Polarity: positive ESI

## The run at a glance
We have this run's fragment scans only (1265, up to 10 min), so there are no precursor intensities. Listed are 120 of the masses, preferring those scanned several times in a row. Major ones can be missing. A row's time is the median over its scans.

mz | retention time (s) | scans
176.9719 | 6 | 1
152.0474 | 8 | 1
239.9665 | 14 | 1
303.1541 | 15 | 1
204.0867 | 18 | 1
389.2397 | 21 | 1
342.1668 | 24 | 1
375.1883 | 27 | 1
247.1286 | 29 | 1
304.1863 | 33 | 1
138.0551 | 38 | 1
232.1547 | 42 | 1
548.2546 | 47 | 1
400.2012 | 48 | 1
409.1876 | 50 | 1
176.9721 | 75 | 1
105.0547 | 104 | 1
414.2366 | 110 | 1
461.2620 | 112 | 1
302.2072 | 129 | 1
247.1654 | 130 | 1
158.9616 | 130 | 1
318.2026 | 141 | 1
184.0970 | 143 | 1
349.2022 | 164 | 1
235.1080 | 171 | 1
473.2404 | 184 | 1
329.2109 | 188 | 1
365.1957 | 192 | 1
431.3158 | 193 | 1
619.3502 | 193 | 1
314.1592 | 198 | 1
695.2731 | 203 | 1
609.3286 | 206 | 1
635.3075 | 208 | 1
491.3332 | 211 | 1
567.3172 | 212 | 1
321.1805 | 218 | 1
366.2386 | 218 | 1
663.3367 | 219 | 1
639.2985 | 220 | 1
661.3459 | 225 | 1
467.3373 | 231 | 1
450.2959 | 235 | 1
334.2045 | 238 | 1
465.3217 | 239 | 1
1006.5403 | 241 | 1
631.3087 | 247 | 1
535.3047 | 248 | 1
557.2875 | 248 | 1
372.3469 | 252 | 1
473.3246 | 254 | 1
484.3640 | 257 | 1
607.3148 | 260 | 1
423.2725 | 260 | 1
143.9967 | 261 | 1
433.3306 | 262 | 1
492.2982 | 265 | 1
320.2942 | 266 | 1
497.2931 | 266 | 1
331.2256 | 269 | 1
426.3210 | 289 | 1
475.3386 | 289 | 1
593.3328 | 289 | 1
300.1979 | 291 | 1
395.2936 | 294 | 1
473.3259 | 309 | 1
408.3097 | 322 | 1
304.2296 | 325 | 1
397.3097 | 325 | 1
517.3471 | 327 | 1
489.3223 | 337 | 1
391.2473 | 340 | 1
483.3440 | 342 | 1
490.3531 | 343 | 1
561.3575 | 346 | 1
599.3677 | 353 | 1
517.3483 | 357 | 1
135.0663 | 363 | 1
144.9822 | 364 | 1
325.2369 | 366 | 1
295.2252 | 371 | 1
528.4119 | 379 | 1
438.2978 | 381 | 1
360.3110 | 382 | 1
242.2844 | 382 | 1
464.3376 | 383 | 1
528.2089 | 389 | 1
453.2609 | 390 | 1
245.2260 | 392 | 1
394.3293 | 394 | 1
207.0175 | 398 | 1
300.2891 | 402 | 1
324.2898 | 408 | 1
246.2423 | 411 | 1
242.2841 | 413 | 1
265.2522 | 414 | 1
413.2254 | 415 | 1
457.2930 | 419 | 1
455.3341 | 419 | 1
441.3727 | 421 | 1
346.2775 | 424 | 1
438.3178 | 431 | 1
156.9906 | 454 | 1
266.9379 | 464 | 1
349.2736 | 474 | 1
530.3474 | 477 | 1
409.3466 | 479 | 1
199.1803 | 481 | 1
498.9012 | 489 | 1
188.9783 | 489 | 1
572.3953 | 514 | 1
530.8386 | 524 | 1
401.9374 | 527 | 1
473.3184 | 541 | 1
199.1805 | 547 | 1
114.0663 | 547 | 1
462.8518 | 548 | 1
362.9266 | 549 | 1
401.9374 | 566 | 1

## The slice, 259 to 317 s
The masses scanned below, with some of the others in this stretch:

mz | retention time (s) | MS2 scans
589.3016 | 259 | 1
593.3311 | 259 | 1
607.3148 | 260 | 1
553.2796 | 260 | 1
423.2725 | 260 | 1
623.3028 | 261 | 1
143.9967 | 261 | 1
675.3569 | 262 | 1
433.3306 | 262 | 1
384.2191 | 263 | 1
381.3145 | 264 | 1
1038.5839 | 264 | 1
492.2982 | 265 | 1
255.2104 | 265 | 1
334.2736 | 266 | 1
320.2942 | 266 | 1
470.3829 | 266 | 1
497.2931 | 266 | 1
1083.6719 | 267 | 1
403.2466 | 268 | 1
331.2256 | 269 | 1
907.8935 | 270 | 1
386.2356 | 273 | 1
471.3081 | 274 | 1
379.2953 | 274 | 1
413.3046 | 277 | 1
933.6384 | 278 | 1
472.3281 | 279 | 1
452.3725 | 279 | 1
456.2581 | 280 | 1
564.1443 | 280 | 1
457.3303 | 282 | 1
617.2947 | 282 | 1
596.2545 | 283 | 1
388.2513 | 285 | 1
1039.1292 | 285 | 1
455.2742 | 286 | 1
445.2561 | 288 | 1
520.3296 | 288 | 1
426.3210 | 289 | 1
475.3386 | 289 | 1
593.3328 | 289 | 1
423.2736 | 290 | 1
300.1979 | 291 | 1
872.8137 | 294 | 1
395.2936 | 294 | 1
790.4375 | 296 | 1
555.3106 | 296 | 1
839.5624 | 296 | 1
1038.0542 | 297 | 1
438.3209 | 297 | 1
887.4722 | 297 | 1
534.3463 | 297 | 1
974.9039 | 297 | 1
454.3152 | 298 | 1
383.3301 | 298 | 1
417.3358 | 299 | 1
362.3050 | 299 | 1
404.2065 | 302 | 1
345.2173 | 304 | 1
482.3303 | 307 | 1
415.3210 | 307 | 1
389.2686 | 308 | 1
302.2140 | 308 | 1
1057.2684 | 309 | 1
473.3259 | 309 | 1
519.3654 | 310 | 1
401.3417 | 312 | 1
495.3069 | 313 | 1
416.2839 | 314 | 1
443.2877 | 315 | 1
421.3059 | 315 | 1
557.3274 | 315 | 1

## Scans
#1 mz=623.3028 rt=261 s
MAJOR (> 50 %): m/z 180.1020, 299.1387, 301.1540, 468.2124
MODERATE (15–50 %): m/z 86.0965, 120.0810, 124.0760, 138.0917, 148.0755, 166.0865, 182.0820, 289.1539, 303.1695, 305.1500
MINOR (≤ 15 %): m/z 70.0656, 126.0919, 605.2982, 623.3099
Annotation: By mass alone: 138.0917 C8H12NO+, 126.0919 C7H12NO+, 124.0760 C7H10NO+, 120.0810 C8H10N+, 86.0965 C5H12N+, 70.0656 C4H8N+. Commonly read as 120.0810 (phenylalanine immonium), 86.0965 (leucine or isoleucine immonium), though other structures fit. Formula: undetermined. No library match.

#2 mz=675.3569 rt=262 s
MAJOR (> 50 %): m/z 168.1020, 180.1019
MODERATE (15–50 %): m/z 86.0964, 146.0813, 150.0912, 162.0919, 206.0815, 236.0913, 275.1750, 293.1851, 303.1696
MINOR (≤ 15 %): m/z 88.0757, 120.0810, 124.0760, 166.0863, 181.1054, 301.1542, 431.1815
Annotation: By mass alone: 146.0813 C6H12NO3+, 124.0760 C7H10NO+, 120.0810 C8H10N+, 88.0757 C4H10NO+, 86.0964 C5H12N+. Commonly read as 86.0964 (leucine or isoleucine immonium), though other structures fit. Formula: undetermined. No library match.

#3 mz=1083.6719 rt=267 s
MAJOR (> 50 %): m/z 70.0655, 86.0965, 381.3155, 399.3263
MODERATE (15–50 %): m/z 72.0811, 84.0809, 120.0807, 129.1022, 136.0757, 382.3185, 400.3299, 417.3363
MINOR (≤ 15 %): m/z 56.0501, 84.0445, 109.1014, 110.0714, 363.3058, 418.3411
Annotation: By mass alone: 136.0757 C8H10NO+, 129.1022 C6H13N2O+, 120.0807 C8H10N+, 110.0714 C5H8N3+, 109.1014 C8H13+, 86.0965 C5H12N+, 84.0809 C5H10N+, 84.0445 C4H6NO+, 72.0811 C4H10N+, 70.0655 C4H8N+, 56.0501 C3H6N+. Commonly read as 136.0757 (tyrosine immonium), 120.0807 (phenylalanine immonium), 86.0965 (leucine or isoleucine immonium), though other structures fit. Formula: undetermined. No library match.

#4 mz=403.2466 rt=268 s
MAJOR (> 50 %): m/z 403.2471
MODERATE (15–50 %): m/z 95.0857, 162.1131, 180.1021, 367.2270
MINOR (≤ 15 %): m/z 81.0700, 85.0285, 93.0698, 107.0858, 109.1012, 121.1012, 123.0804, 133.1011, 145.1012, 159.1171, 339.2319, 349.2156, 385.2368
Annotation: Best ion formula, uncertain: C24H35O5+. This scan alone may not settle the call.
Structure candidates for C24H34O5 [M+H]+, most likely first:
- Bufogenin B, CC12CCC(O)CC1CCC1C2CCC2(C)C(c3ccc(=O)oc3)C(O)CC12O: 6%
- Telocinobufagin, CC12CCC(O)CC1(O)CCC1C2CCC2(C)C(c3ccc(=O)oc3)CCC12O: 5%
- other: 89%
Peak formulas, by exact mass:
- 403.2471 C24H35O5+ (precursor)
- 385.2368 C24H33O4+
- 367.2270 C24H31O3+
- 349.2156 C24H29O2+
- 339.2319 C23H31O2+
- 159.1171 C12H15+
- 145.1012 C11H13+
- 133.1011 C10H13+
- 123.0804 C8H11O+
- 121.1012 C9H13+
- 109.1012 C8H13+
- 107.0858 C8H11+
- 95.0857 C7H11+
- 93.0698 C7H9+
- 85.0285 C4H5O2+
- 81.0700 C6H9+

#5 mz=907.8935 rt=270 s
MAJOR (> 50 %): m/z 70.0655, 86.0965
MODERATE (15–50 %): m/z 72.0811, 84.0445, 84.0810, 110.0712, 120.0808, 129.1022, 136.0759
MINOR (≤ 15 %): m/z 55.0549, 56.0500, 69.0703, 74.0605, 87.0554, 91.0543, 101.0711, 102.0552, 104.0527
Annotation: By mass alone: 136.0759 C8H10NO+, 129.1022 C6H13N2O+, 120.0808 C8H10N+, 110.0712 C5H8N3+, 102.0552 C4H8NO2+, 101.0711 C4H9N2O+, 91.0543 C7H7+, 87.0554 C3H7N2O+, 86.0965 C5H12N+, 84.0810 C5H10N+, 84.0445 C4H6NO+, 74.0605 C3H8NO+, 72.0811 C4H10N+, 70.0655 C4H8N+, 69.0703 C5H9+, 56.0500 C3H6N+, 55.0549 C4H7+. Commonly read as 136.0759 (tyrosine immonium), 120.0808 (phenylalanine immonium), 110.0712 (histidine immonium), though other structures fit. Formula: undetermined. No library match.

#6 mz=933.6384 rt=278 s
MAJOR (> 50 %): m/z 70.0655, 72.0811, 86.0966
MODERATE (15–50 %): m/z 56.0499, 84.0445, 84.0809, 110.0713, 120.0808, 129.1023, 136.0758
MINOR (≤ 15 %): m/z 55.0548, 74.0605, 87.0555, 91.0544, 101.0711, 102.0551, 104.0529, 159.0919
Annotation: By mass alone: 159.0919 C10H11N2+, 136.0758 C8H10NO+, 129.1023 C6H13N2O+, 120.0808 C8H10N+, 110.0713 C5H8N3+, 102.0551 C4H8NO2+, 101.0711 C4H9N2O+, 91.0544 C7H7+, 87.0555 C3H7N2O+, 86.0966 C5H12N+, 84.0809 C5H10N+, 84.0445 C4H6NO+, 74.0605 C3H8NO+, 72.0811 C4H10N+, 70.0655 C4H8N+, 56.0499 C3H6N+, 55.0548 C4H7+. Commonly read as 136.0758 (tyrosine immonium), 120.0808 (phenylalanine immonium), 110.0713 (histidine immonium), though other structures fit. Formula: undetermined. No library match.

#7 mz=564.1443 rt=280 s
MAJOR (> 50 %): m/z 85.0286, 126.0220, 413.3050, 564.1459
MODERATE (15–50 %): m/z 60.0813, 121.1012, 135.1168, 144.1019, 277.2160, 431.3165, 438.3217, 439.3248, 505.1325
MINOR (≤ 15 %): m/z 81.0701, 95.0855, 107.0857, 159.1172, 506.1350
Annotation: By mass alone: 159.1172 C12H15+, 144.1019 C7H14NO2+, 135.1168 C10H15+, 121.1012 C9H13+, 107.0857 C8H11+, 95.0855 C7H11+, 85.0286 C4H5O2+, 81.0701 C6H9+, 60.0813 C3H10N+. Commonly read as 85.0286 (the acylcarnitine marker), though other structures fit. Formula: undetermined. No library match.

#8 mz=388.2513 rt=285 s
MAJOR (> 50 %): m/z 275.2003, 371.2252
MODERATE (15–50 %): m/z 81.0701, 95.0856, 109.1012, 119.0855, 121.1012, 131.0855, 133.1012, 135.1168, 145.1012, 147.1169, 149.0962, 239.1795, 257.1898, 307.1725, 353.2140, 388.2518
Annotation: Best ion formula, uncertain: C20H38NO4S+.
Peak formulas, by exact mass:
- 388.2518 C20H38NO4S+ (precursor)
- 371.2252 C20H35O4S+
- 353.2140 C20H33O3S+
- 307.1725 C18H27O2S+
- 275.2003 C18H27O2+
- 257.1898 C18H25O+
- 239.1795 C18H23+
- 149.0962 C10H13O+
- 147.1169 C11H15+
- 145.1012 C11H13+
- 135.1168 C10H15+
- 133.1012 C10H13+
- 131.0855 C10H11+
- 121.1012 C9H13+
- 119.0855 C9H11+
- 109.1012 C8H13+
- 95.0856 C7H11+
- 81.0701 C6H9+

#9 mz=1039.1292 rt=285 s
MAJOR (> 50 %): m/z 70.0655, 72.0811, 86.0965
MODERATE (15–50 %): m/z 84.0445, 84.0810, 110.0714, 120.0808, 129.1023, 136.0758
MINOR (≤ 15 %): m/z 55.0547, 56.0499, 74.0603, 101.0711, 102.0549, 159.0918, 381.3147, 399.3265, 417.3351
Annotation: By mass alone: 159.0918 C10H11N2+, 136.0758 C8H10NO+, 129.1023 C6H13N2O+, 120.0808 C8H10N+, 110.0714 C5H8N3+, 102.0549 C4H8NO2+, 101.0711 C4H9N2O+, 86.0965 C5H12N+, 84.0810 C5H10N+, 84.0445 C4H6NO+, 74.0603 C3H8NO+, 72.0811 C4H10N+, 70.0655 C4H8N+, 56.0499 C3H6N+, 55.0547 C4H7+. Commonly read as 136.0758 (tyrosine immonium), 120.0808 (phenylalanine immonium), 110.0714 (histidine immonium), though other structures fit. Formula: undetermined. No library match.

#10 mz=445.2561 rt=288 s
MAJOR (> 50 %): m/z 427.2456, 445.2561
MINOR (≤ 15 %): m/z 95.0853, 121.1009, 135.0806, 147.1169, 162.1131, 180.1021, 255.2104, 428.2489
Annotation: Likely formula C24H38O6 ([M+Na]+, ion C24H38NaO6+).
Peak formulas, by exact mass:
- 445.2561 C24H38NaO6+ (precursor)
- 427.2456 C24H36NaO5+
- 255.2104 C19H27+
- 135.0806 C9H11O+

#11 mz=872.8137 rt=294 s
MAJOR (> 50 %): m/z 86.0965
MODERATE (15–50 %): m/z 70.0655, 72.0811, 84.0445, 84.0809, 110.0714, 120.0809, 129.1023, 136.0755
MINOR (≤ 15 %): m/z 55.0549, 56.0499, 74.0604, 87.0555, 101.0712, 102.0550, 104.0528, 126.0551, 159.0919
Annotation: By mass alone: 159.0919 C10H11N2+, 129.1023 C6H13N2O+, 126.0551 C6H8NO2+, 120.0809 C8H10N+, 110.0714 C5H8N3+, 102.0550 C4H8NO2+, 101.0712 C4H9N2O+, 87.0555 C3H7N2O+, 86.0965 C5H12N+, 84.0809 C5H10N+, 84.0445 C4H6NO+, 74.0604 C3H8NO+, 72.0811 C4H10N+, 70.0655 C4H8N+, 56.0499 C3H6N+, 55.0549 C4H7+. Commonly read as 120.0809 (phenylalanine immonium), 110.0714 (histidine immonium), 86.0965 (leucine or isoleucine immonium), though other structures fit. Formula: undetermined. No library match.

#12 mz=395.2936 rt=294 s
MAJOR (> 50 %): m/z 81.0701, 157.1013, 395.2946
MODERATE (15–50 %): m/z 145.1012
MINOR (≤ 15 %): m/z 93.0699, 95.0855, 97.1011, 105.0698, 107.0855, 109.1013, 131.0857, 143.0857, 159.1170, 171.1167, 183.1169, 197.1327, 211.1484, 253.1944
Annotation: Ion formula C27H39O2+; adduct and structure open.
Peak formulas, by exact mass:
- 395.2946 C27H39O2+ (precursor)
- 253.1944 C19H25+
- 211.1484 C16H19+
- 197.1327 C15H17+
- 183.1169 C14H15+
- 171.1167 C13H15+
- 159.1170 C12H15+
- 157.1013 C12H13+
- 145.1012 C11H13+
- 143.0857 C11H11+
- 131.0857 C10H11+
- 109.1013 C8H13+
- 107.0855 C8H11+
- 105.0698 C8H9+
- 97.1011 C7H13+
- 95.0855 C7H11+
- 93.0699 C7H9+
- 81.0701 C6H9+

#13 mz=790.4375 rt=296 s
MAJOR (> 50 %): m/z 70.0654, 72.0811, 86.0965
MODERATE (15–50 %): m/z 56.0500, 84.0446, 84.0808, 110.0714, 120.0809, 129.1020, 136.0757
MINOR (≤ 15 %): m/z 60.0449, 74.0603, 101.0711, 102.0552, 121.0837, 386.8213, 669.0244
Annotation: By mass alone: 136.0757 C8H10NO+, 120.0809 C8H10N+, 110.0714 C5H8N3+, 102.0552 C4H8NO2+, 101.0711 C4H9N2O+, 86.0965 C5H12N+, 84.0808 C5H10N+, 84.0446 C4H6NO+, 74.0603 C3H8NO+, 72.0811 C4H10N+, 70.0654 C4H8N+, 56.0500 C3H6N+. Commonly read as 136.0757 (tyrosine immonium), 120.0809 (phenylalanine immonium), 110.0714 (histidine immonium), though other structures fit. Formula: undetermined. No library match.

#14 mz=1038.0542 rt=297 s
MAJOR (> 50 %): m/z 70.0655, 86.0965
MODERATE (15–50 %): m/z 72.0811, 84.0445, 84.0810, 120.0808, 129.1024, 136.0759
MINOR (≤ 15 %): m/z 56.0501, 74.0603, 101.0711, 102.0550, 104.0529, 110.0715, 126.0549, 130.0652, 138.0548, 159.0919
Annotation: By mass alone: 159.0919 C10H11N2+, 136.0759 C8H10NO+, 130.0652 C9H8N+, 129.1024 C6H13N2O+, 126.0549 C6H8NO2+, 120.0808 C8H10N+, 110.0715 C5H8N3+, 102.0550 C4H8NO2+, 101.0711 C4H9N2O+, 86.0965 C5H12N+, 84.0810 C5H10N+, 84.0445 C4H6NO+, 74.0603 C3H8NO+, 72.0811 C4H10N+, 70.0655 C4H8N+, 56.0501 C3H6N+. Commonly read as 136.0759 (tyrosine immonium), 120.0808 (phenylalanine immonium), 86.0965 (leucine or isoleucine immonium), though other structures fit. Formula: undetermined. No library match.

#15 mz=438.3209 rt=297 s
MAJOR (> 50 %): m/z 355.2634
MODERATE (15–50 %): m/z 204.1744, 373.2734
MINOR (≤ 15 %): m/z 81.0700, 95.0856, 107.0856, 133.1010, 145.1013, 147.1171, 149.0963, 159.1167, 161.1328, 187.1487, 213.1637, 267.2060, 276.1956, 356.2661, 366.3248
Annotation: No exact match. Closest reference: Muricholic acid, CC(CCC(=O)O)C1CCC2C3C(O)C(O)C4CC(O)CCC4(C)C3CCC12C ([M+H]+ 409.2949), shifted by +29.0265 (+CH3N). Likely C25H43NO5, observed as [M+H]+. The link is tentative.
Peak formulas, by exact mass:
- 373.2734 C24H37O3+
- 355.2634 C24H35O2+
- 276.1956 C17H26NO2+
- 213.1637 C16H21+
- 204.1744 C14H22N+
- 187.1487 C14H19+
- 161.1328 C12H17+
- 159.1167 C12H15+
- 147.1171 C11H15+
- 145.1013 C11H13+
- 133.1010 C10H13+
- 107.0856 C8H11+
- 95.0856 C7H11+
- 81.0700 C6H9+

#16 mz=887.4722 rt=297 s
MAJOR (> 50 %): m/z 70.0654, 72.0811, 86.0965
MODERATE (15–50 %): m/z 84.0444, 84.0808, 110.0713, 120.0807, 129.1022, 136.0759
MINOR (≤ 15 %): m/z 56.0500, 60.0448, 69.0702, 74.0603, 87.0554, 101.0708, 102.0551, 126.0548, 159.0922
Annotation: By mass alone: 136.0759 C8H10NO+, 129.1022 C6H13N2O+, 120.0807 C8H10N+, 110.0713 C5H8N3+, 102.0551 C4H8NO2+, 101.0708 C4H9N2O+, 86.0965 C5H12N+, 84.0808 C5H10N+, 84.0444 C4H6NO+, 74.0603 C3H8NO+, 72.0811 C4H10N+, 70.0654 C4H8N+, 56.0500 C3H6N+. Commonly read as 136.0759 (tyrosine immonium), 120.0807 (phenylalanine immonium), 110.0713 (histidine immonium), though other structures fit. Formula: undetermined. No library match.

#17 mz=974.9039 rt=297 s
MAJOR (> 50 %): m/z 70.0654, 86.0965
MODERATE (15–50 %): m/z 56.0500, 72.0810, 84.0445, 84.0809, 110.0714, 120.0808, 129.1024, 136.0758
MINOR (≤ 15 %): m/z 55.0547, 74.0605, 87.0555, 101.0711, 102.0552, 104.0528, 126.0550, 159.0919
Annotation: By mass alone: 159.0919 C10H11N2+, 136.0758 C8H10NO+, 129.1024 C6H13N2O+, 126.0550 C6H8NO2+, 120.0808 C8H10N+, 110.0714 C5H8N3+, 102.0552 C4H8NO2+, 101.0711 C4H9N2O+, 87.0555 C3H7N2O+, 86.0965 C5H12N+, 84.0809 C5H10N+, 84.0445 C4H6NO+, 74.0605 C3H8NO+, 72.0810 C4H10N+, 70.0654 C4H8N+, 56.0500 C3H6N+, 55.0547 C4H7+. Commonly read as 136.0758 (tyrosine immonium), 120.0808 (phenylalanine immonium), 110.0714 (histidine immonium), though other structures fit. Formula: undetermined. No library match.

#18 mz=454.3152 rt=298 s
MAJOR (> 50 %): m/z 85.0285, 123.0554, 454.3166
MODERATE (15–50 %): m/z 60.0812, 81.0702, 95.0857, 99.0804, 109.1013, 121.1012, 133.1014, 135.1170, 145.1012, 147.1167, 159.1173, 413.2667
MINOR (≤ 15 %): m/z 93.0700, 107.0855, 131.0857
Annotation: [M+H]+ of CAR 18:3;O2, C25H43NO6 (rule-based lipid annotation).
Peak formulas, by exact mass:
- 454.3166 C25H44NO6+ (precursor)
- 159.1173 C12H15+
- 147.1167 C11H15+
- 145.1012 C11H13+
- 135.1170 C10H15+
- 133.1014 C10H13+
- 131.0857 C10H11+
- 121.1012 C9H13+
- 109.1013 C8H13+
- 107.0855 C8H11+
- 99.0804 C6H11O+
- 95.0857 C7H11+
- 93.0700 C7H9+
- 85.0285 C4H5O2+
- 81.0702 C6H9+
- 60.0812 C3H10N+

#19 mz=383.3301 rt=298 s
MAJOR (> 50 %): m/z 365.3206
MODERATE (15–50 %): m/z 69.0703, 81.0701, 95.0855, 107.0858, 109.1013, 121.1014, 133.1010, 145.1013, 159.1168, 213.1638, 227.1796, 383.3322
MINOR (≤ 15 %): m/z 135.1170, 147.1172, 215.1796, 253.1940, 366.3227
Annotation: Ion formula C27H43O+; adduct and structure open. Likely class: Steroids and steroid derivatives.
Peak formulas, by exact mass:
- 383.3322 C27H43O+ (precursor)
- 365.3206 C27H41+
- 227.1796 C17H23+
- 215.1796 C16H23+
- 213.1638 C16H21+
- 159.1168 C12H15+
- 147.1172 C11H15+
- 145.1013 C11H13+
- 135.1170 C10H15+
- 133.1010 C10H13+
- 121.1014 C9H13+
- 109.1013 C8H13+
- 107.0858 C8H11+
- 95.0855 C7H11+
- 81.0701 C6H9+
- 69.0703 C5H9+

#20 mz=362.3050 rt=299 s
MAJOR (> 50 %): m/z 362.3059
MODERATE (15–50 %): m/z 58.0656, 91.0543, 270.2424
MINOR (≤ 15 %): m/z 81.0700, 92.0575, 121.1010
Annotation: Ion formula C23H40NO2+; adduct and structure open. Likely class: Benzene and substituted derivatives.
Peak formulas, by exact mass:
- 362.3059 C23H40NO2+ (precursor)
- 270.2424 C16H32NO2+
- 91.0543 C7H7+
- 58.0656 C3H8N+

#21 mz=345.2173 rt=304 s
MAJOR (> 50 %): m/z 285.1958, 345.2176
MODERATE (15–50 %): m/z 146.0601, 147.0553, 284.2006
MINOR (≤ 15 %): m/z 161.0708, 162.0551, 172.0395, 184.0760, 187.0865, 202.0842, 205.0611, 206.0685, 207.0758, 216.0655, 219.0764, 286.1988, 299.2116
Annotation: Likely formula C20H28N2O3 ([M+H]+, ion C20H29N2O3+).
Peak formulas, by exact mass:
- 345.2176 C20H29N2O3+ (precursor)
- 285.1958 C18H25N2O+
- 284.2006 C19H26NO+
- 219.0764 C11H11N2O3+
- 216.0655 C12H10NO3+
- 207.0758 C10H11N2O3+
- 206.0685 C10H10N2O3+•
- 205.0611 C10H9N2O3+
- 172.0395 C10H6NO2+
- 162.0551 C9H8NO2+
- 161.0708 C9H9N2O+
- 147.0553 C8H7N2O+
- 146.0601 C9H8NO+

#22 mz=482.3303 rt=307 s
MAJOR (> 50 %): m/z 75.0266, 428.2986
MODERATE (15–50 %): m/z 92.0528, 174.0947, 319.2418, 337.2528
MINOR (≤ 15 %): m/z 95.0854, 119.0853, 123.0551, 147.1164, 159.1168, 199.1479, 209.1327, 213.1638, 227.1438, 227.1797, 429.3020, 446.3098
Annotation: Likely formula C27H47NO4S ([M+H]+, ion C27H48NO4S+). Likely class: Steroids and steroid derivatives.
Structure candidates for C27H47NO4S [M+H]+, most likely first:
- CSCCNC(=O)CCC(C)C1CCC2C3C(O)CC4CC(O)CCC4(C)C3CC(O)C12C: 45%
- CSCCNC(=O)CCC(C)C1CCC2C3C(O)C(O)C4CC(O)CCC4(C)C3CCC12C: 14%
- CSCCNC(=O)CCC(C)C1C(O)CC2C3C(O)CC4CC(O)CCC4(C)C3CCC21C (in silico): 3%
- other: 38%
Peak formulas, by exact mass:
- 446.3098 C27H44NO2S+
- 428.2986 C27H42NOS+
- 337.2528 C24H33O+
- 319.2418 C24H31+
- 227.1797 C17H23+
- 227.1438 C16H19O+
- 213.1638 C16H21+
- 209.1327 C16H17+
- 199.1479 C15H19+
- 174.0947 C8H16NOS+
- 159.1168 C12H15+
- 147.1164 C11H15+
- 119.0853 C9H11+
- 95.0854 C7H11+
- 92.0528 C3H10NS+
- 75.0266 C3H7S+

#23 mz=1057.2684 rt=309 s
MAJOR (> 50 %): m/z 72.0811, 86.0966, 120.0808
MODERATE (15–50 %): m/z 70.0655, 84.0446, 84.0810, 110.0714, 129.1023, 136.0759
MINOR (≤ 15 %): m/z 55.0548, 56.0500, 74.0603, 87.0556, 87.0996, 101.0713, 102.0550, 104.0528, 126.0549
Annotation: By mass alone: 136.0759 C8H10NO+, 129.1023 C6H13N2O+, 126.0549 C6H8NO2+, 120.0808 C8H10N+, 110.0714 C5H8N3+, 102.0550 C4H8NO2+, 101.0713 C4H9N2O+, 87.0556 C3H7N2O+, 86.0966 C5H12N+, 84.0810 C5H10N+, 84.0446 C4H6NO+, 74.0603 C3H8NO+, 72.0811 C4H10N+, 70.0655 C4H8N+, 56.0500 C3H6N+, 55.0548 C4H7+. Commonly read as 136.0759 (tyrosine immonium), 120.0808 (phenylalanine immonium), 110.0714 (histidine immonium), though other structures fit. Formula: undetermined. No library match.

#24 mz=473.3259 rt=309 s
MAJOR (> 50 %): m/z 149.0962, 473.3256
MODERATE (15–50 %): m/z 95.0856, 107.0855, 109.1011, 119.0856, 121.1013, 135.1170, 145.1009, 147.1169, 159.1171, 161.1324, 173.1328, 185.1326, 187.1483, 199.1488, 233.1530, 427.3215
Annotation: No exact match. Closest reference: Platanic acid, CC(=O)C1CCC2(C(=O)O)CCC3(C)C(CCC4C5(C)CCC(O)C(C)(C)C5CCC43C)C12 ([M+H]+ 459.3469), shifted by +13.9793 (+O -H2). Likely C29H44O5, observed as [M+H]+. The link is tentative.
Peak formulas, by exact mass:
- 473.3256 C29H45O5+ (precursor)
- 427.3215 C28H43O3+
- 233.1530 C15H21O2+
- 187.1483 C14H19+
- 185.1326 C14H17+
- 173.1328 C13H17+
- 161.1324 C12H17+
- 159.1171 C12H15+
- 149.0962 C10H13O+
- 147.1169 C11H15+
- 145.1009 C11H13+
- 135.1170 C10H15+
- 121.1013 C9H13+
- 119.0856 C9H11+
- 109.1011 C8H13+
- 107.0855 C8H11+
- 95.0856 C7H11+

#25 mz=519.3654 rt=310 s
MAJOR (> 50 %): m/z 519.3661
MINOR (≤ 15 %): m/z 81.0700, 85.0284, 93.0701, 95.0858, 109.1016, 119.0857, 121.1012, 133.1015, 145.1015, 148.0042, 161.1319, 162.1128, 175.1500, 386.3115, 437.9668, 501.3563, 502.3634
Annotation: Ion formula C29H52NaO6+; adduct and structure open.
Peak formulas, by exact mass:
- 519.3661 C29H52NaO6+ (precursor)
- 502.3634 C29H51NaO5+•
- 501.3563 C29H50NaO5+
- 161.1319 C12H17+
- 145.1015 C11H13+
- 133.1015 C10H13+
- 121.1012 C9H13+
- 119.0857 C9H11+
- 109.1016 C8H13+
- 95.0858 C7H11+
- 93.0701 C7H9+
- 85.0284 C4H5O2+
- 81.0700 C6H9+

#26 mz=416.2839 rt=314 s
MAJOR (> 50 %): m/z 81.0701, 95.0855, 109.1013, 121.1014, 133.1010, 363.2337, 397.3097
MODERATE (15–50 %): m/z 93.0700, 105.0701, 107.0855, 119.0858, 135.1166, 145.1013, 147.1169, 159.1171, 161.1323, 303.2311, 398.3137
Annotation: By mass alone: 161.1323 C12H17+, 159.1171 C12H15+, 147.1169 C11H15+, 145.1013 C11H13+, 135.1166 C10H15+, 133.1010 C10H13+, 121.1014 C9H13+, 119.0858 C9H11+, 109.1013 C8H13+, 107.0855 C8H11+, 105.0701 C8H9+, 95.0855 C7H11+, 93.0700 C7H9+, 81.0701 C6H9+. Formula: undetermined. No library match.

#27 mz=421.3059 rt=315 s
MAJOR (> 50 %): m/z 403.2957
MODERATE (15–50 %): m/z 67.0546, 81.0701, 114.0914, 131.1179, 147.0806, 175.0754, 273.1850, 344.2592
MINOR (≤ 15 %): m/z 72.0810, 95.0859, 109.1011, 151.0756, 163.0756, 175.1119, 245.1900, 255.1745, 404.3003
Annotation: Likely formula C24H40N2O4 ([M+H]+, ion C24H41N2O4+).
Peak formulas, by exact mass:
- 403.2957 C24H39N2O3+
- 344.2592 C22H34NO2+
- 273.1850 C18H25O2+
- 245.1900 C17H25O+
- 175.1119 C12H15O+
- 175.0754 C11H11O2+
- 163.0756 C10H11O2+
- 151.0756 C9H11O2+
- 147.0806 C10H11O+
- 131.1179 C6H15N2O+
- 114.0914 C6H12NO+
- 109.1011 C8H13+
- 95.0859 C7H11+
- 81.0701 C6H9+
- 72.0810 C4H10N+
- 67.0546 C5H7+

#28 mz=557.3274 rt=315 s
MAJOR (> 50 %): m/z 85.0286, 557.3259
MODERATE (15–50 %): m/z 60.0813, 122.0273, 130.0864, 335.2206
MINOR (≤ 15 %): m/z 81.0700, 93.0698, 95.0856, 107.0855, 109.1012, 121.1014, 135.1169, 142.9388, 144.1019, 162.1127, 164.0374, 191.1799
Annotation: By mass alone: 162.1127 C7H16NO3+, 144.1019 C7H14NO2+, 135.1169 C10H15+, 130.0864 C6H12NO2+, 121.1014 C9H13+, 95.0856 C7H11+, 85.0286 C4H5O2+, 60.0813 C3H10N+. Commonly read as 85.0286 (the acylcarnitine marker), though other structures fit. Formula: undetermined. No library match.

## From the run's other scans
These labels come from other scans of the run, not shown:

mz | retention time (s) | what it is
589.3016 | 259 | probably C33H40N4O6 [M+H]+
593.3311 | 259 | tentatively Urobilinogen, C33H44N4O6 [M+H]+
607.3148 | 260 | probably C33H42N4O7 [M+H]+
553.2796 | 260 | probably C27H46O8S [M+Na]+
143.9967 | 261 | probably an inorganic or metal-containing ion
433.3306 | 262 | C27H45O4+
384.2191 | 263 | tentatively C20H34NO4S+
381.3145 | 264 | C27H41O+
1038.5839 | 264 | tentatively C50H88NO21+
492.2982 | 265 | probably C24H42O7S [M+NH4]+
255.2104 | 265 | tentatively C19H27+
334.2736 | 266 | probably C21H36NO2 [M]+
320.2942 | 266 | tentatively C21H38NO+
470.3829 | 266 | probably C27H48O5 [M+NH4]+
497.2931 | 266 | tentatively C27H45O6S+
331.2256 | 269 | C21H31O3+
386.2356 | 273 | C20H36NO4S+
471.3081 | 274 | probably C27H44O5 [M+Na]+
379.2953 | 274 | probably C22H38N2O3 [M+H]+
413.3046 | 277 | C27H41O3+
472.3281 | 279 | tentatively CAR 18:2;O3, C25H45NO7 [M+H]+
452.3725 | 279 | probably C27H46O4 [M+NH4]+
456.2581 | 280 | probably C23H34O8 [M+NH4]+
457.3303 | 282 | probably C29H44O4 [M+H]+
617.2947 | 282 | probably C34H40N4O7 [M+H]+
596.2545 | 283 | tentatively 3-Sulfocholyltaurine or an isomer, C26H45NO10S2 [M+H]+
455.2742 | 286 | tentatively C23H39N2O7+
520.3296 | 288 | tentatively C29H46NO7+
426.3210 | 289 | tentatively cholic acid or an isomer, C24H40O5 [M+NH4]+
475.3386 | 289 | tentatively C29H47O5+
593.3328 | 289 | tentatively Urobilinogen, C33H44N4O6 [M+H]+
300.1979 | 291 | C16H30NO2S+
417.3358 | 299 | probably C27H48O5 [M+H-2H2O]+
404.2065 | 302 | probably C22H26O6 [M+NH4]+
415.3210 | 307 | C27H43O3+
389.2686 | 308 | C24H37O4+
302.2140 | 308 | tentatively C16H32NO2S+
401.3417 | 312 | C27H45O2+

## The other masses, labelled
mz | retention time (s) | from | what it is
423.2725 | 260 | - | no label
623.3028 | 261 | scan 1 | no label
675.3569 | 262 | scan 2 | no label
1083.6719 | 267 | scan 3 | no label
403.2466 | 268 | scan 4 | tentatively C24H35O5+
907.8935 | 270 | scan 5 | no label
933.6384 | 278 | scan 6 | no label
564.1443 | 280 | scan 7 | no label
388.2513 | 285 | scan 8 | tentatively C20H38NO4S+
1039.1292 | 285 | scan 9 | no label
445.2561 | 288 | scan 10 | probably C24H38O6 [M+Na]+
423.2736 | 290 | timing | probably [M+H]+ of the molecule that gives 445.2561 (C24H38O6)
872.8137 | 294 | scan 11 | no label
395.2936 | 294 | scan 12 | C27H39O2+
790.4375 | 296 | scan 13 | no label
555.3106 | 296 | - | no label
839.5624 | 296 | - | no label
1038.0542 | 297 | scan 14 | no label
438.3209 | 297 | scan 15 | probably C25H43NO5 [M+H]+
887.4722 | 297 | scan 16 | no label
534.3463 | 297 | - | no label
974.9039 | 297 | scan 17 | no label
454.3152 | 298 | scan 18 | CAR 18:3;O2, C25H43NO6 [M+H]+
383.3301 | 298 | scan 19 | C27H43O+
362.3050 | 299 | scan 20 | C23H40NO2+
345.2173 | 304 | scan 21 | probably C20H28N2O3 [M+H]+
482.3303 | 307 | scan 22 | probably C27H47NO4S [M+H]+
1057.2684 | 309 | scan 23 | no label
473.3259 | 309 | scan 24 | probably C29H44O5 [M+H]+
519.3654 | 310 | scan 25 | C29H52NaO6+
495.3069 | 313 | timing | probably [M+Na]+ of the molecule that gives 473.3259 (C29H44O5)
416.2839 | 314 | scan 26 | no label
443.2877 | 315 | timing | probably [M+Na]+ of the molecule that gives 421.3059 (C24H40N2O4)
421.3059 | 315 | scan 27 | probably C24H40N2O4 [M+H]+
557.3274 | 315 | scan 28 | no label

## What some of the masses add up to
- At 288 s, 2 masses probably come from one molecule, C24H38O6: 445.2561 [M+Na]+ and 423.2736 [M+H]+.
- At 309 s, 2 masses probably come from one molecule, C29H44O5: 473.3259 [M+H]+ and 495.3069 [M+Na]+.
- At 315 s, 2 masses probably come from one molecule, C24H40N2O4: 421.3059 [M+H]+ and 443.2877 [M+Na]+.